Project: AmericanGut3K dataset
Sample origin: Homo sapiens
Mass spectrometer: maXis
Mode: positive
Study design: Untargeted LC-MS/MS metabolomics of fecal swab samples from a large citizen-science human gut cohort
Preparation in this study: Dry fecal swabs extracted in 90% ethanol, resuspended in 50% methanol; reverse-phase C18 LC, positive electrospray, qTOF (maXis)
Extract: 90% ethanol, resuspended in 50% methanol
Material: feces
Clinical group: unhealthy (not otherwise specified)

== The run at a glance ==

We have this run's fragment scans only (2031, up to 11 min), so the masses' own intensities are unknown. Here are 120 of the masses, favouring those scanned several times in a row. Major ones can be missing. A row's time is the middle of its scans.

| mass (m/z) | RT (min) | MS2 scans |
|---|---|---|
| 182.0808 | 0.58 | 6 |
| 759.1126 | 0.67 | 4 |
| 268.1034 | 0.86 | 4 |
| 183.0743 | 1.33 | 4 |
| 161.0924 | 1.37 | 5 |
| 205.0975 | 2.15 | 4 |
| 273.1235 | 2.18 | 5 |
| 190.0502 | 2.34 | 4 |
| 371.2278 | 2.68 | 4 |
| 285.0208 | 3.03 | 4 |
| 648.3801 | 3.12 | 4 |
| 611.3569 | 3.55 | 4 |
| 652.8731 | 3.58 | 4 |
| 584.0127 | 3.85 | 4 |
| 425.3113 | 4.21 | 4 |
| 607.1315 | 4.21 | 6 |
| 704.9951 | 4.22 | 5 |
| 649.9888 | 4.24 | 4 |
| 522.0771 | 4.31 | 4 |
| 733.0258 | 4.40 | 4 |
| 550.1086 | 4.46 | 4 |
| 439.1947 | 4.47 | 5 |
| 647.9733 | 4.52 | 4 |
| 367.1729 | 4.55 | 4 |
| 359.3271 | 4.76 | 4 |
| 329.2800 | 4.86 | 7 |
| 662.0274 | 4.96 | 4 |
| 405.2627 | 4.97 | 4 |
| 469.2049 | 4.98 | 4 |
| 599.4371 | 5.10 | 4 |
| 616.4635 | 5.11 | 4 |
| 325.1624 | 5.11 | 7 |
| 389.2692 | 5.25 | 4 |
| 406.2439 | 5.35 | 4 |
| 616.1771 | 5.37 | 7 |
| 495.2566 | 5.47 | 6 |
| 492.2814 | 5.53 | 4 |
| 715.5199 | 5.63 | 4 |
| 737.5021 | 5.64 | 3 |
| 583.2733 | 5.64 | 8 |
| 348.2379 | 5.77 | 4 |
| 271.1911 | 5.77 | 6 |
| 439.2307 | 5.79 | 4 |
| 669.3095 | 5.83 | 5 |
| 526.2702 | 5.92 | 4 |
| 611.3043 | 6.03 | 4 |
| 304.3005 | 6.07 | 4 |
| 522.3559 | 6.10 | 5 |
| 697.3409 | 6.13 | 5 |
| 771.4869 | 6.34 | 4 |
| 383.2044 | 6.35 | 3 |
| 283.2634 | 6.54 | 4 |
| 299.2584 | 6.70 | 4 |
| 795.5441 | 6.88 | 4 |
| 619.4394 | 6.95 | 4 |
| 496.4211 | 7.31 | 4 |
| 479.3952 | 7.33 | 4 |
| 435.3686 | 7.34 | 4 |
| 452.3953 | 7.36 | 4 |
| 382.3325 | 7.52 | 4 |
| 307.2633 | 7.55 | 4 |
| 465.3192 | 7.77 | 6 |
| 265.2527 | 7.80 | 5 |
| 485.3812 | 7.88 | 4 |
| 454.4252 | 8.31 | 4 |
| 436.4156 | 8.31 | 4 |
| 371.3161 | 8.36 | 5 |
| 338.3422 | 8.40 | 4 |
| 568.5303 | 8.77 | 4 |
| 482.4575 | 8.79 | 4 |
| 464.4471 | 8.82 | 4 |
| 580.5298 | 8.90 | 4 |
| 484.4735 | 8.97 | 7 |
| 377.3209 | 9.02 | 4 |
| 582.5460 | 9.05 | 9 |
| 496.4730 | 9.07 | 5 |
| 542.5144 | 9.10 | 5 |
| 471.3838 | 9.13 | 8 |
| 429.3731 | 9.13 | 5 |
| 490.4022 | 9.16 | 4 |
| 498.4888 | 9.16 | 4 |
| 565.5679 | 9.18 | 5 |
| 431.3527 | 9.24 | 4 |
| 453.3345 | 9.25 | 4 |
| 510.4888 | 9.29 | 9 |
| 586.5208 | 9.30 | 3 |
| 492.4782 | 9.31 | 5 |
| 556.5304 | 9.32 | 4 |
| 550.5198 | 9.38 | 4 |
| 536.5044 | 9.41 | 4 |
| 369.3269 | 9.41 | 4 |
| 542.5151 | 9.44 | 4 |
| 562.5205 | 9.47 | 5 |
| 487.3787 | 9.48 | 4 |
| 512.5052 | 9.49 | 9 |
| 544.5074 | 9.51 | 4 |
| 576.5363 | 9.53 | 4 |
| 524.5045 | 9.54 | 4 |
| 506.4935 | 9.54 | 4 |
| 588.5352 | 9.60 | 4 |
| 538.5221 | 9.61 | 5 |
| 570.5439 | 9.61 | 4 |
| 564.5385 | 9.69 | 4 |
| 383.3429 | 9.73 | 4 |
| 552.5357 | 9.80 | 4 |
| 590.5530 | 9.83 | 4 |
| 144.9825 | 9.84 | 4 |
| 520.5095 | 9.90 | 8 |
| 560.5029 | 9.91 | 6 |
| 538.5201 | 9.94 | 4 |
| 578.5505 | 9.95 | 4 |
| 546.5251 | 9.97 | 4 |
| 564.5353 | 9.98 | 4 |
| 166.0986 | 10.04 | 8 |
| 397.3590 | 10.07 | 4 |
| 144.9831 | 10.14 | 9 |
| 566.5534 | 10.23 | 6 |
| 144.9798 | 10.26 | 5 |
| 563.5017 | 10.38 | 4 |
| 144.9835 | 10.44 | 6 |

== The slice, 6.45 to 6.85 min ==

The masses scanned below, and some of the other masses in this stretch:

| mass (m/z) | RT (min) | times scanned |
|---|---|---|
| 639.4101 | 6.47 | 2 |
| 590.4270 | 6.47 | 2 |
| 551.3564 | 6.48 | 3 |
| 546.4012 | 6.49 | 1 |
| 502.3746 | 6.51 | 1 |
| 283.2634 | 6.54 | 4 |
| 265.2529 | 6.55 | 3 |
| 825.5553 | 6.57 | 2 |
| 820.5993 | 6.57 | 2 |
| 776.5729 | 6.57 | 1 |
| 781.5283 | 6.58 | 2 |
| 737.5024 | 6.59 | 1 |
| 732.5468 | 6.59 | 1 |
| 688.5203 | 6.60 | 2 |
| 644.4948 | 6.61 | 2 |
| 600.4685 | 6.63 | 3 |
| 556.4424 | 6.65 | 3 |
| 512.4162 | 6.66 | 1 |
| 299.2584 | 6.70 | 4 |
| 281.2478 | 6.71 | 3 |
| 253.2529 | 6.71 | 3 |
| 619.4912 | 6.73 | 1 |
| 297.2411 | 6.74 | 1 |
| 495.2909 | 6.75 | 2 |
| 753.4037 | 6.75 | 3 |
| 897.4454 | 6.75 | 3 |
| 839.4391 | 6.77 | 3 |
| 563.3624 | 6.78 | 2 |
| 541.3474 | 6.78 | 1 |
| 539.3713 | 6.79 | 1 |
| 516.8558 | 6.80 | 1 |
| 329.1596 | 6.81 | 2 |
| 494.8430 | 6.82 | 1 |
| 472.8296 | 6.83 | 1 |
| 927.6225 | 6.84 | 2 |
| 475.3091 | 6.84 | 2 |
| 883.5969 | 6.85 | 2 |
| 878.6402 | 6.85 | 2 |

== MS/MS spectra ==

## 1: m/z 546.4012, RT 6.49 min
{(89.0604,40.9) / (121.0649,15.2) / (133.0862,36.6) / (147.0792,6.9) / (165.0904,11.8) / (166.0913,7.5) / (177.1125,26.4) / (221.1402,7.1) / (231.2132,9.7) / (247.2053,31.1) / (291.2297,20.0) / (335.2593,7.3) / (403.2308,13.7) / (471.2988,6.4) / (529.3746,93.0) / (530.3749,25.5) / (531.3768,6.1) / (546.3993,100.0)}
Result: Ion C29H56NO8+, likely [M+NH4]+ of C29H52O8; structure open. (p = 0.88).
Candidates for C29H52O8 [M+NH4]+, with the chance of each:
  CCCCCCC(C)(C)c1ccc(OCCOCCOCCOCCOCCOCCOCCO)cc1: 0.21
  CCCCCCCCCc1ccc(OCCOCCOCCOCCOCCOCCOCCO)cc1: 0.12
  not listed: 0.67
Assigned peaks:
  121.0649 = C8H9O+
  165.0904 = C10H13O2+
  247.2053 = C17H27O+
  529.3746 = C29H53O8+
  546.3993 = C29H56NO8+ (precursor)

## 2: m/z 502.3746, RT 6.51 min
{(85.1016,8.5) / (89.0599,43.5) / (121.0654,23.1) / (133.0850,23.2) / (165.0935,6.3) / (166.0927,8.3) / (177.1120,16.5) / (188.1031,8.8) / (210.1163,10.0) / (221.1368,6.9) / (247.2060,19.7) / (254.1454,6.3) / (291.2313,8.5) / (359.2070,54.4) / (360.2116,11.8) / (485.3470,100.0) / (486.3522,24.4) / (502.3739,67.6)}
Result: Ion C27H52NO7+, likely [M+NH4]+ of C27H48O7; structure open. (p = 0.85).
Candidates for C27H48O7 [M+NH4]+, with the chance of each:
  CCCCCCC(C)(C)c1ccc(OCCOCCOCCOCCOCCOCCO)cc1: 0.13
  CCCCCCCCCc1ccc(OCCOCCOCCOCCOCCOCCO)cc1: 0.12
  not listed: 0.75
Assigned peaks:
  85.1016 = C6H13+
  121.0654 = C8H9O+
  247.2060 = C17H27O+
  359.2070 = C18H31O7+
  485.3470 = C27H49O7+
  502.3739 = C27H52NO7+ (precursor)

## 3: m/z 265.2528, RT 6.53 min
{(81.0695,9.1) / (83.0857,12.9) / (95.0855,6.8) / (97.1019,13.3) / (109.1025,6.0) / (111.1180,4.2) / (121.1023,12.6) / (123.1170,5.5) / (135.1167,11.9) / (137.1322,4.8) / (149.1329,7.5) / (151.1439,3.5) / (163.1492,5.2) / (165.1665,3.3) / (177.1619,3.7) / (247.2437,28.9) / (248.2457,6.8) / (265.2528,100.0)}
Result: Ion formula C18H33O+; adduct and structure open. (p = 1.00). Class: Fatty Acyls.
Assigned peaks:
  81.0695 = C6H9+
  83.0857 = C6H11+
  95.0855 = C7H11+
  97.1019 = C7H13+
  111.1180 = C8H15+
  121.1023 = C9H13+
  123.1170 = C9H15+
  135.1167 = C10H15+
  137.1322 = C10H17+
  149.1329 = C11H17+
  163.1492 = C12H19+
  265.2528 = C18H33O+ (precursor)

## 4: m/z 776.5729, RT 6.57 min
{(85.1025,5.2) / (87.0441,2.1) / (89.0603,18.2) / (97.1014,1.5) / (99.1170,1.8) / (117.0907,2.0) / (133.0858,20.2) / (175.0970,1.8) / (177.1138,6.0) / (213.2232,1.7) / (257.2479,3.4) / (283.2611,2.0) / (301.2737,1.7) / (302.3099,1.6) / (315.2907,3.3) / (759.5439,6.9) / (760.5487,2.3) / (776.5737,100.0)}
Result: Tentatively CCCCCCCCCCCCOCCOCCOCCOCCOCCOCCOCCOCCOCCOCCOCCOCCOCCO or a related isomer (C38H78O14, [M+NH4]+). (p = 0.52). Class: Organooxygen compounds.
Candidates for C38H78O14 [M+NH4]+, with the chance of each:
  CCCCCCCCCCCCOCCOCCOCCOCCOCCOCCOCCOCCOCCOCCOCCOCCOCCO: 0.37
  not listed: 0.63
Assigned peaks:
  87.0441 = C4H7O2+
  89.0603 = C4H9O2+
  97.1014 = C7H13+
  99.1170 = C7H15+
  117.0907 = C6H13O2+
  175.0970 = C8H15O4+
  257.2479 = C16H33O2+
  301.2737 = C18H37O3+
  315.2907 = C19H39O3+
  776.5737 = C38H82NO14+ (precursor)

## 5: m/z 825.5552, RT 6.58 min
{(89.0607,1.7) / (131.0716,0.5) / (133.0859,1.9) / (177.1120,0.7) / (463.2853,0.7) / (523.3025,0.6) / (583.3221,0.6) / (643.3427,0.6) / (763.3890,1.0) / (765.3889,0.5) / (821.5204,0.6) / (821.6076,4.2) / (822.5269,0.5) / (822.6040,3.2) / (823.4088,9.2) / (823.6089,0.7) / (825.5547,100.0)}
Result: Tentative composition C40H82NaO15+. Another ion of the same compound would help confirm this.

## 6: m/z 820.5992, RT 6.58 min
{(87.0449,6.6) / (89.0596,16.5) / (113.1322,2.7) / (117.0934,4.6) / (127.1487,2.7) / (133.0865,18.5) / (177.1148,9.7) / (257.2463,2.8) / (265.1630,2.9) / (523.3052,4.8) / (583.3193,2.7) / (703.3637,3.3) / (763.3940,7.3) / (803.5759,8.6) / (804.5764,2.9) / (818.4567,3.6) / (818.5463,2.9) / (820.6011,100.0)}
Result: Ion formula C40H86NO15+; adduct and structure open. (p = 0.92). Class: Organooxygen compounds. A better scan would help confirm this.
Assigned peaks:
  87.0449 = C4H7O2+
  89.0596 = C4H9O2+
  113.1322 = C8H17+
  127.1487 = C9H19+
  803.5759 = C40H83O15+
  820.6011 = C40H86NO15+ (precursor)

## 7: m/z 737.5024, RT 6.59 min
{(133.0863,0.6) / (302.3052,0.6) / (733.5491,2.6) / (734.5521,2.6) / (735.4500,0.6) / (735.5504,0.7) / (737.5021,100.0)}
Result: Tentative composition C36H74NaO13+. Another ion of the same compound would help confirm this.

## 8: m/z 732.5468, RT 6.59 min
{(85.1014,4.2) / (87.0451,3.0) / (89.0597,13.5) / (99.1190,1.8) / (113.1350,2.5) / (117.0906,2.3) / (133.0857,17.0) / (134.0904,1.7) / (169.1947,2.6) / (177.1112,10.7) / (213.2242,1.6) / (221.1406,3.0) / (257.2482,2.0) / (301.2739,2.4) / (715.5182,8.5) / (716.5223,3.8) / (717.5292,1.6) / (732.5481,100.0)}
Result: Tentatively CCCCCCCCCCCCOCCOCCOCCOCCOCCOCCOCCOCCOCCOCCOCCOCCO or a related isomer (C36H74O13, [M+NH4]+). (p = 0.52). Class: Organooxygen compounds.
Candidates for C36H74O13 [M+NH4]+, with the chance of each:
  CCCCCCCCCCCCOCCOCCOCCOCCOCCOCCOCCOCCOCCOCCOCCOCCO: 0.42
  not listed: 0.58
Assigned peaks:
  85.1014 = C6H13+
  87.0451 = C4H7O2+
  89.0597 = C4H9O2+
  117.0906 = C6H13O2+
  169.1947 = C12H25+
  221.1406 = C13H19NO2+•
  257.2482 = C16H33O2+
  301.2739 = C18H37O3+
  732.5481 = C36H78NO13+ (precursor)

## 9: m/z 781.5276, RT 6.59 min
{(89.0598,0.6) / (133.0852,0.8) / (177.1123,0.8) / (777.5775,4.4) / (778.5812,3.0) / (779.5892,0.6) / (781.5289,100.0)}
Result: Comes out with scan 4, and the two masses fit one molecule, C38H78O14, as [M+NH4]+ there and [M+Na]+ here. So this ion is probably C38H78NaO14+.

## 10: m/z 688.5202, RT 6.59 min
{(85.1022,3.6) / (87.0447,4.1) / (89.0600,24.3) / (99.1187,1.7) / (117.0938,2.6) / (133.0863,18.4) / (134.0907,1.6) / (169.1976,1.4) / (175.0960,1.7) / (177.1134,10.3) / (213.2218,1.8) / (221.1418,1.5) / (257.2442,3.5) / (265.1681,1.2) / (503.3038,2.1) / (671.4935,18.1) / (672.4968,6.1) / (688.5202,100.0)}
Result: Ion C34H74NO12+, likely [M+NH4]+ of C34H70O12; structure open. (p = 0.87).
Candidates for C34H70O12 [M+NH4]+, with the chance of each:
  CCCCCCCCCCCCOCCOCCOCCOCCOCCOCCOCCOCCOCCOCCOCCO: 0.48
  not listed: 0.52
Assigned peaks:
  85.1022 = C6H13+
  87.0447 = C4H7O2+
  89.0600 = C4H9O2+
  175.0960 = C8H15O4+
  213.2218 = C14H29O+
  671.4935 = C34H71O12+
  688.5202 = C34H74NO12+ (precursor)

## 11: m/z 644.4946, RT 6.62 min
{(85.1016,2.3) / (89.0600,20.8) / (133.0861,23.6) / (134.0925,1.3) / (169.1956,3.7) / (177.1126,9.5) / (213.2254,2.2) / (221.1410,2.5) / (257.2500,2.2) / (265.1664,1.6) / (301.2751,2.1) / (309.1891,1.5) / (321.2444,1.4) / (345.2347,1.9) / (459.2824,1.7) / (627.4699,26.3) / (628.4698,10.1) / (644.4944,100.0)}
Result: Tentatively CCCCCCCCCCCCOCCOCCOCCOCCOCCOCCOCCOCCOCCOCCO or a related isomer (C32H66O11, [M+NH4]+). (p = 0.51). Class: Organooxygen compounds.
Assigned peaks:
  85.1016 = C6H13+
  89.0600 = C4H9O2+
  169.1956 = C12H25+
  301.2751 = C18H37O3+
  459.2824 = C20H43O11+
  627.4699 = C32H67O11+
  644.4944 = C32H70NO11+ (precursor)

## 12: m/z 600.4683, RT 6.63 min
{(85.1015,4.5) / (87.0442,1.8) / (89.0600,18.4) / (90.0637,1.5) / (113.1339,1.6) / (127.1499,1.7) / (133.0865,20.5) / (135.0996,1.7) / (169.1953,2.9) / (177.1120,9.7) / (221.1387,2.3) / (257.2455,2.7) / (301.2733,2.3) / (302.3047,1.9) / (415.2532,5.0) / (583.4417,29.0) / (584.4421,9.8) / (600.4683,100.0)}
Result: Tentatively Polidocanol, CCCCCCCCCCCCOCCOCCOCCOCCOCCOCCOCCOCCOCCO or a related isomer (C30H62O10, [M+NH4]+). (p = 0.56). Class: Organooxygen compounds.
Assigned peaks:
  85.1015 = C6H13+
  87.0442 = C4H7O2+
  89.0600 = C4H9O2+
  169.1953 = C12H25+
  221.1387 = C10H21O5+
  301.2733 = C18H37O3+
  302.3047 = C18H40NO2+
  415.2532 = C18H39O10+
  583.4417 = C30H63O10+
  600.4683 = C30H66NO10+ (precursor)

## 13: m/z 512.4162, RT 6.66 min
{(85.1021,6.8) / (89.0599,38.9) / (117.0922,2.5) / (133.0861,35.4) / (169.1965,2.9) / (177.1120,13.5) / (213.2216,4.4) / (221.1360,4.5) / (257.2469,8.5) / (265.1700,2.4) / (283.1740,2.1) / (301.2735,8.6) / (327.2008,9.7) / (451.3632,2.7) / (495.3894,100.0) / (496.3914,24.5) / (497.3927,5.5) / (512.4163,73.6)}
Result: Tentatively Dodecylheptaglycol, CCCCCCCCCCCCOCCOCCOCCOCCOCCOCCOCCO or a related isomer (C26H54O8, [M+NH4]+). (p = 0.69). Class: Organooxygen compounds.
Assigned peaks:
  85.1021 = C6H13+
  89.0599 = C4H9O2+
  213.2216 = C14H29O+
  327.2008 = C14H31O8+
  495.3894 = C26H55O8+

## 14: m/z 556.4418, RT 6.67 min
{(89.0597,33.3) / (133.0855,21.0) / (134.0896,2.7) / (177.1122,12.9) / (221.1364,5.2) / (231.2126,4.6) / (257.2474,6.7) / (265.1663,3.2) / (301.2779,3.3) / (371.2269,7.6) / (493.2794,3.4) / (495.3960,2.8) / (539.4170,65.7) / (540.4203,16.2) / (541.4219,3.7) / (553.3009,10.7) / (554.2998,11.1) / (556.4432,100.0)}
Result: Tentatively Octaethylene glycol monododecyl ether, CCCCCCCCCCCCOCCOCCOCCOCCOCCOCCOCCOCCO or a related isomer (C28H58O9, [M+NH4]+). (p = 0.62).
Assigned peaks:
  89.0597 = C4H9O2+
  257.2474 = C16H33O2+
  371.2269 = C16H35O9+
  539.4170 = C28H59O9+
  556.4432 = C28H62NO9+ (precursor)

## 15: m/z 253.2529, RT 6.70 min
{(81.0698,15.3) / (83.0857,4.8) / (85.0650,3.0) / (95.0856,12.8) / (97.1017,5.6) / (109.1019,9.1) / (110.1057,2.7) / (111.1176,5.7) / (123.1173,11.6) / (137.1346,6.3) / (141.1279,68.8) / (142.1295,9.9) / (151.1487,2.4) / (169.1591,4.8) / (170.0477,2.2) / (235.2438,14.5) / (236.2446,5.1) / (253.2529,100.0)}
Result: Ion formula C17H33O+; adduct and structure open. (p = 1.00).
Assigned peaks:
  81.0698 = C6H9+
  83.0857 = C6H11+
  85.0650 = C5H9O+
  95.0856 = C7H11+
  97.1017 = C7H13+
  109.1019 = C8H13+
  111.1176 = C8H15+
  123.1173 = C9H15+
  141.1279 = C9H17O+
  169.1591 = C11H21O+
  253.2529 = C17H33O+ (precursor)

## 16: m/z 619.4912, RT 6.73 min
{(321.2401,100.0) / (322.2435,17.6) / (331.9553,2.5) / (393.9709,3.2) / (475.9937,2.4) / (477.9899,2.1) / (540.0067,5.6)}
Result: Ion formula C36H68NaO6+; adduct and structure open. (p = 0.90).
Assigned peaks:
  321.2401 = C18H34NaO3+

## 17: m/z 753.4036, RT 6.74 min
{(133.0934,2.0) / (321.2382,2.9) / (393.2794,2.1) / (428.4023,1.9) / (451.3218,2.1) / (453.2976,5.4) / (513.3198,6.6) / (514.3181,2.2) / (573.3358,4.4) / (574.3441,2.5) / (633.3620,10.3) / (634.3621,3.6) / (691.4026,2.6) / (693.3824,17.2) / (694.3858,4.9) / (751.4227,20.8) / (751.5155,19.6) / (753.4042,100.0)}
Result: Precursor loses C2H4O2 to 693.3824. No formula scored well. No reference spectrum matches.

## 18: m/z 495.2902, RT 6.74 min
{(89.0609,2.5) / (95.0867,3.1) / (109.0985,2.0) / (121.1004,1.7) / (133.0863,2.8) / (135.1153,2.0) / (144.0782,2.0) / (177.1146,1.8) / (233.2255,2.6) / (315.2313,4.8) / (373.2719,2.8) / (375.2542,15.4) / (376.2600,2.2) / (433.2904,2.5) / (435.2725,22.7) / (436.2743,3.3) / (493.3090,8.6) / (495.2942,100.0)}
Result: No formula scored well. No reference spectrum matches.

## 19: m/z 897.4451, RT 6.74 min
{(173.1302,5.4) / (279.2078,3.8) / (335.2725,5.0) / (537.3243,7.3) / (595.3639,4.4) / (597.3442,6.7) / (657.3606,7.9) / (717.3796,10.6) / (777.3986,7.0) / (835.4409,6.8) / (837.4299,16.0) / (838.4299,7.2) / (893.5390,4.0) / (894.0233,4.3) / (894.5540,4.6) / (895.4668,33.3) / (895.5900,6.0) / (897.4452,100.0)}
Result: Tentative composition C43H70NaO18+. A better scan would help confirm this.

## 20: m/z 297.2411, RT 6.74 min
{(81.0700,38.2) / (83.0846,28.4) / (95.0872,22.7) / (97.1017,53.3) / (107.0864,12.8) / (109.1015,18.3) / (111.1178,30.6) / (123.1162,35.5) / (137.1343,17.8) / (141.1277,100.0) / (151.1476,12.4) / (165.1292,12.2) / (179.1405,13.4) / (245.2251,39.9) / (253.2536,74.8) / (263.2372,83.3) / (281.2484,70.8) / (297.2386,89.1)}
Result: By mass alone: 141.1277 C9H17O+, 109.1015 C8H13+, 97.1017 C7H13+, 81.0700 C6H9+. No formula scored well. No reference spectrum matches.

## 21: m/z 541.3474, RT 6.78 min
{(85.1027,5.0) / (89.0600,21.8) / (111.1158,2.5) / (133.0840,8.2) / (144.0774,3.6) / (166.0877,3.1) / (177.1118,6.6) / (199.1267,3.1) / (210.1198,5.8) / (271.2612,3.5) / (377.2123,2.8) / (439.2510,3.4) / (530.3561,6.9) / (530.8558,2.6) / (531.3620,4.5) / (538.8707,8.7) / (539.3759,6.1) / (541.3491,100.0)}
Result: By mass alone: 144.0774 C5H10N3O2+, 89.0600 C4H9O2+. Commonly read as 89.0600 (polyethylene glycol unit), though other structures fit. No formula scored well. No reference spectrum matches.

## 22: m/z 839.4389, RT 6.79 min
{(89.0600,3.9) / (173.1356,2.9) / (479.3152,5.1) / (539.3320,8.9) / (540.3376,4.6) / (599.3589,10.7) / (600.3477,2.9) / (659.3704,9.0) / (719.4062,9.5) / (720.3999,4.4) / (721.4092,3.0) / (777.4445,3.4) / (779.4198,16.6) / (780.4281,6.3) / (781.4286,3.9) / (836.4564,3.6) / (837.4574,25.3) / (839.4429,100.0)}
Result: Tentative composition C41H68NaO16+. A better scan would help confirm this.

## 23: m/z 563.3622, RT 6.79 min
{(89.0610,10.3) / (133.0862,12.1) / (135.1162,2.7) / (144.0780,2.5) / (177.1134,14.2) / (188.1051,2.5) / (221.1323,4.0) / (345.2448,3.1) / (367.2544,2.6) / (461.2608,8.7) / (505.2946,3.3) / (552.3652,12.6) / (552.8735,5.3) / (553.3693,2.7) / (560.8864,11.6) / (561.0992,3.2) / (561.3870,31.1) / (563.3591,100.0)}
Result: No formula scored well. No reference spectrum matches.

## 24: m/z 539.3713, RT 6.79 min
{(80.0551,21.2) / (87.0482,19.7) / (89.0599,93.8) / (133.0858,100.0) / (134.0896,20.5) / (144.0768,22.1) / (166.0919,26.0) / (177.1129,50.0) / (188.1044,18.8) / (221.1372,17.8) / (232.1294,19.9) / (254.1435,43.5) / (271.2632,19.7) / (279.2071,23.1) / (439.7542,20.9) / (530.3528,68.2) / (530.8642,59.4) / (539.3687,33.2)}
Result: Tentative composition C27H53O10+. What was isolated is the M+2 isotope of that ion.

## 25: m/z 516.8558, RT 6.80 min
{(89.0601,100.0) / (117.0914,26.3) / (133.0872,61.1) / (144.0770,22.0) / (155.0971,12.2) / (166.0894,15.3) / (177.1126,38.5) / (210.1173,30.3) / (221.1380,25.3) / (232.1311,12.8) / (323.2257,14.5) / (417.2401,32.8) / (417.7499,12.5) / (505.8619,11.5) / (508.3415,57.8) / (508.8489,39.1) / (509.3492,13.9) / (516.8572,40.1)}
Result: By mass alone: 144.0770 C5H10N3O2+, 117.0914 C6H13O2+, 89.0601 C4H9O2+. Commonly read as 89.0601 (polyethylene glycol unit), though other structures fit. No formula scored well. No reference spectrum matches.

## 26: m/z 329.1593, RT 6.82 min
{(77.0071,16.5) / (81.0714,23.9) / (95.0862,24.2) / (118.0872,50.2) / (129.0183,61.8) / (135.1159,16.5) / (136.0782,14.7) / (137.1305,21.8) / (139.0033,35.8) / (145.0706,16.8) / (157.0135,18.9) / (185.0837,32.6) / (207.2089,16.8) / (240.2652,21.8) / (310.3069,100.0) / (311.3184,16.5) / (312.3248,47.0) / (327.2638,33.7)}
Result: Tentative composition C16H25O7+. Some main peaks are unassigned, so the spectrum may be mixed.

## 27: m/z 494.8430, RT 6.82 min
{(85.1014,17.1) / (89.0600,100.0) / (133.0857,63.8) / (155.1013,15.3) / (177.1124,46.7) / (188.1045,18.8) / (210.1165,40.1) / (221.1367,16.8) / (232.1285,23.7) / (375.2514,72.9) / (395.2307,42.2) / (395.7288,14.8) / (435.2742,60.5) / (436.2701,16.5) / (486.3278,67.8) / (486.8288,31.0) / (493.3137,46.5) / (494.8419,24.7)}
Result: By mass alone: 89.0600 C4H9O2+, 85.1014 C6H13+. Commonly read as 89.0600 (polyethylene glycol unit), though other structures fit. No formula scored well. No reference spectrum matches.

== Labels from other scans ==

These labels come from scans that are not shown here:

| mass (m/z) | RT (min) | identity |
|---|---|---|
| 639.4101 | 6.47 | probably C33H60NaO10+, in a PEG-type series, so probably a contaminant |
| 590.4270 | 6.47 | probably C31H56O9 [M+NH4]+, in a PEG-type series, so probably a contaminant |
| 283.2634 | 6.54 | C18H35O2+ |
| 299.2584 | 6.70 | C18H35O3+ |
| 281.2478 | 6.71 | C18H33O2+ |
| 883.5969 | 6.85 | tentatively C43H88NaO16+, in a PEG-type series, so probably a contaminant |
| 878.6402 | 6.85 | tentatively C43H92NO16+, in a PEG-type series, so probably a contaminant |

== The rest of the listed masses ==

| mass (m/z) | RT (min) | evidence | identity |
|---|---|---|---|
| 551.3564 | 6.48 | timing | probably [M+Na]+ of the molecule that gives 546.4012 (C29H52O8), in a PEG-type series, so probably a contaminant |
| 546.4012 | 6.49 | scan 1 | probably C29H52O8 [M+NH4]+, in a PEG-type series, so probably a contaminant |
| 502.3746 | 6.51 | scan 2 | probably C27H48O7 [M+NH4]+, in a PEG-type series, so probably a contaminant |
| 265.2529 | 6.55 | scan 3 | C18H33O+ |
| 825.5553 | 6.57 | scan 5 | tentatively C40H82NaO15+ |
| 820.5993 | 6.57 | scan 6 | probably C40H86NO15+, in a PEG-type series, so probably a contaminant |
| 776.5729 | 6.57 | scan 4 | tentatively CCCCCCCCCCCCOCCOCCOCCOCCOCCOCCOCCOCCOCCOCCOCCOCCOCCO or an isomer, C38H78O14 [M+NH4]+, usually a lab contaminant |
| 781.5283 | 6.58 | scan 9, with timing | probably [M+Na]+ of the molecule that gives 776.5729 (C38H78O14), usually a lab contaminant |
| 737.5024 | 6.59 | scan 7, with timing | probably [M+Na]+ of the molecule that gives 732.5468 (C36H74O13), usually a lab contaminant |
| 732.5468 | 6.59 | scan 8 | tentatively CCCCCCCCCCCCOCCOCCOCCOCCOCCOCCOCCOCCOCCOCCOCCOCCO or an isomer, C36H74O13 [M+NH4]+, usually a lab contaminant |
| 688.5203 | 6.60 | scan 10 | probably C34H70O12 [M+NH4]+, in a PEG-type series, so probably a contaminant |
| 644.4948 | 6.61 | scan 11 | tentatively CCCCCCCCCCCCOCCOCCOCCOCCOCCOCCOCCOCCOCCOCCO or an isomer, C32H66O11 [M+NH4]+, usually a lab contaminant |
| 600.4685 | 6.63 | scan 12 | tentatively Polidocanol or an isomer, C30H62O10 [M+NH4]+, usually a lab contaminant |
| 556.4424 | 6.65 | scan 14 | tentatively Octaethylene glycol monododecyl ether or an isomer, C28H58O9 [M+NH4]+, usually a lab contaminant |
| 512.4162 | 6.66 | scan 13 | tentatively Dodecylheptaglycol or an isomer, C26H54O8 [M+NH4]+, usually a lab contaminant |
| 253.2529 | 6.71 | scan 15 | C17H33O+ |
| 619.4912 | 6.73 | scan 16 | C36H68NaO6+ |
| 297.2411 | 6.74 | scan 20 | not assigned |
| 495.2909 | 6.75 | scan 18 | not assigned |
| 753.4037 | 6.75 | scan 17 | not assigned |
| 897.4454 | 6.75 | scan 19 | tentatively C43H70NaO18+ |
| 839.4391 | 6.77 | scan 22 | tentatively C41H68NaO16+ |
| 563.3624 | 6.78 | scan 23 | not assigned |
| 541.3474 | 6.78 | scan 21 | not assigned |
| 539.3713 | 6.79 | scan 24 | perhaps an isotope peak of C27H53O10+ |
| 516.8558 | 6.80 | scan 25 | not assigned |
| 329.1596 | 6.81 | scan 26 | tentatively C16H25O7+ (the spectrum may be mixed) |
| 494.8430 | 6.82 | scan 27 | not assigned |
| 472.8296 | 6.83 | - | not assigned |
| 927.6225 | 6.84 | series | probably an ethoxylated polymer, one of a series 44.026 Da apart in neutral mass |
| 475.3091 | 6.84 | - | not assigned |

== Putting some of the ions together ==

- At 6.49 min, 2 masses probably come from one molecule, C29H52O8, in a PEG-type series, so probably a contaminant: 546.4012 [M+NH4]+ and 551.3564 [M+Na]+.
- At 6.57 min, 2 masses probably come from one molecule, tentatively CCCCCCCCCCCCOCCOCCOCCOCCOCCOCCOCCOCCOCCOCCOCCOCCOCCO or an isomer (C38H78O14), usually a lab contaminant: 776.5729 [M+NH4]+ and 781.5283 [M+Na]+.
- At 6.59 min, 2 masses probably come from one molecule, tentatively CCCCCCCCCCCCOCCOCCOCCOCCOCCOCCOCCOCCOCCOCCOCCOCCO or an isomer (C36H74O13), usually a lab contaminant: 732.5468 [M+NH4]+ and 737.5024 [M+Na]+.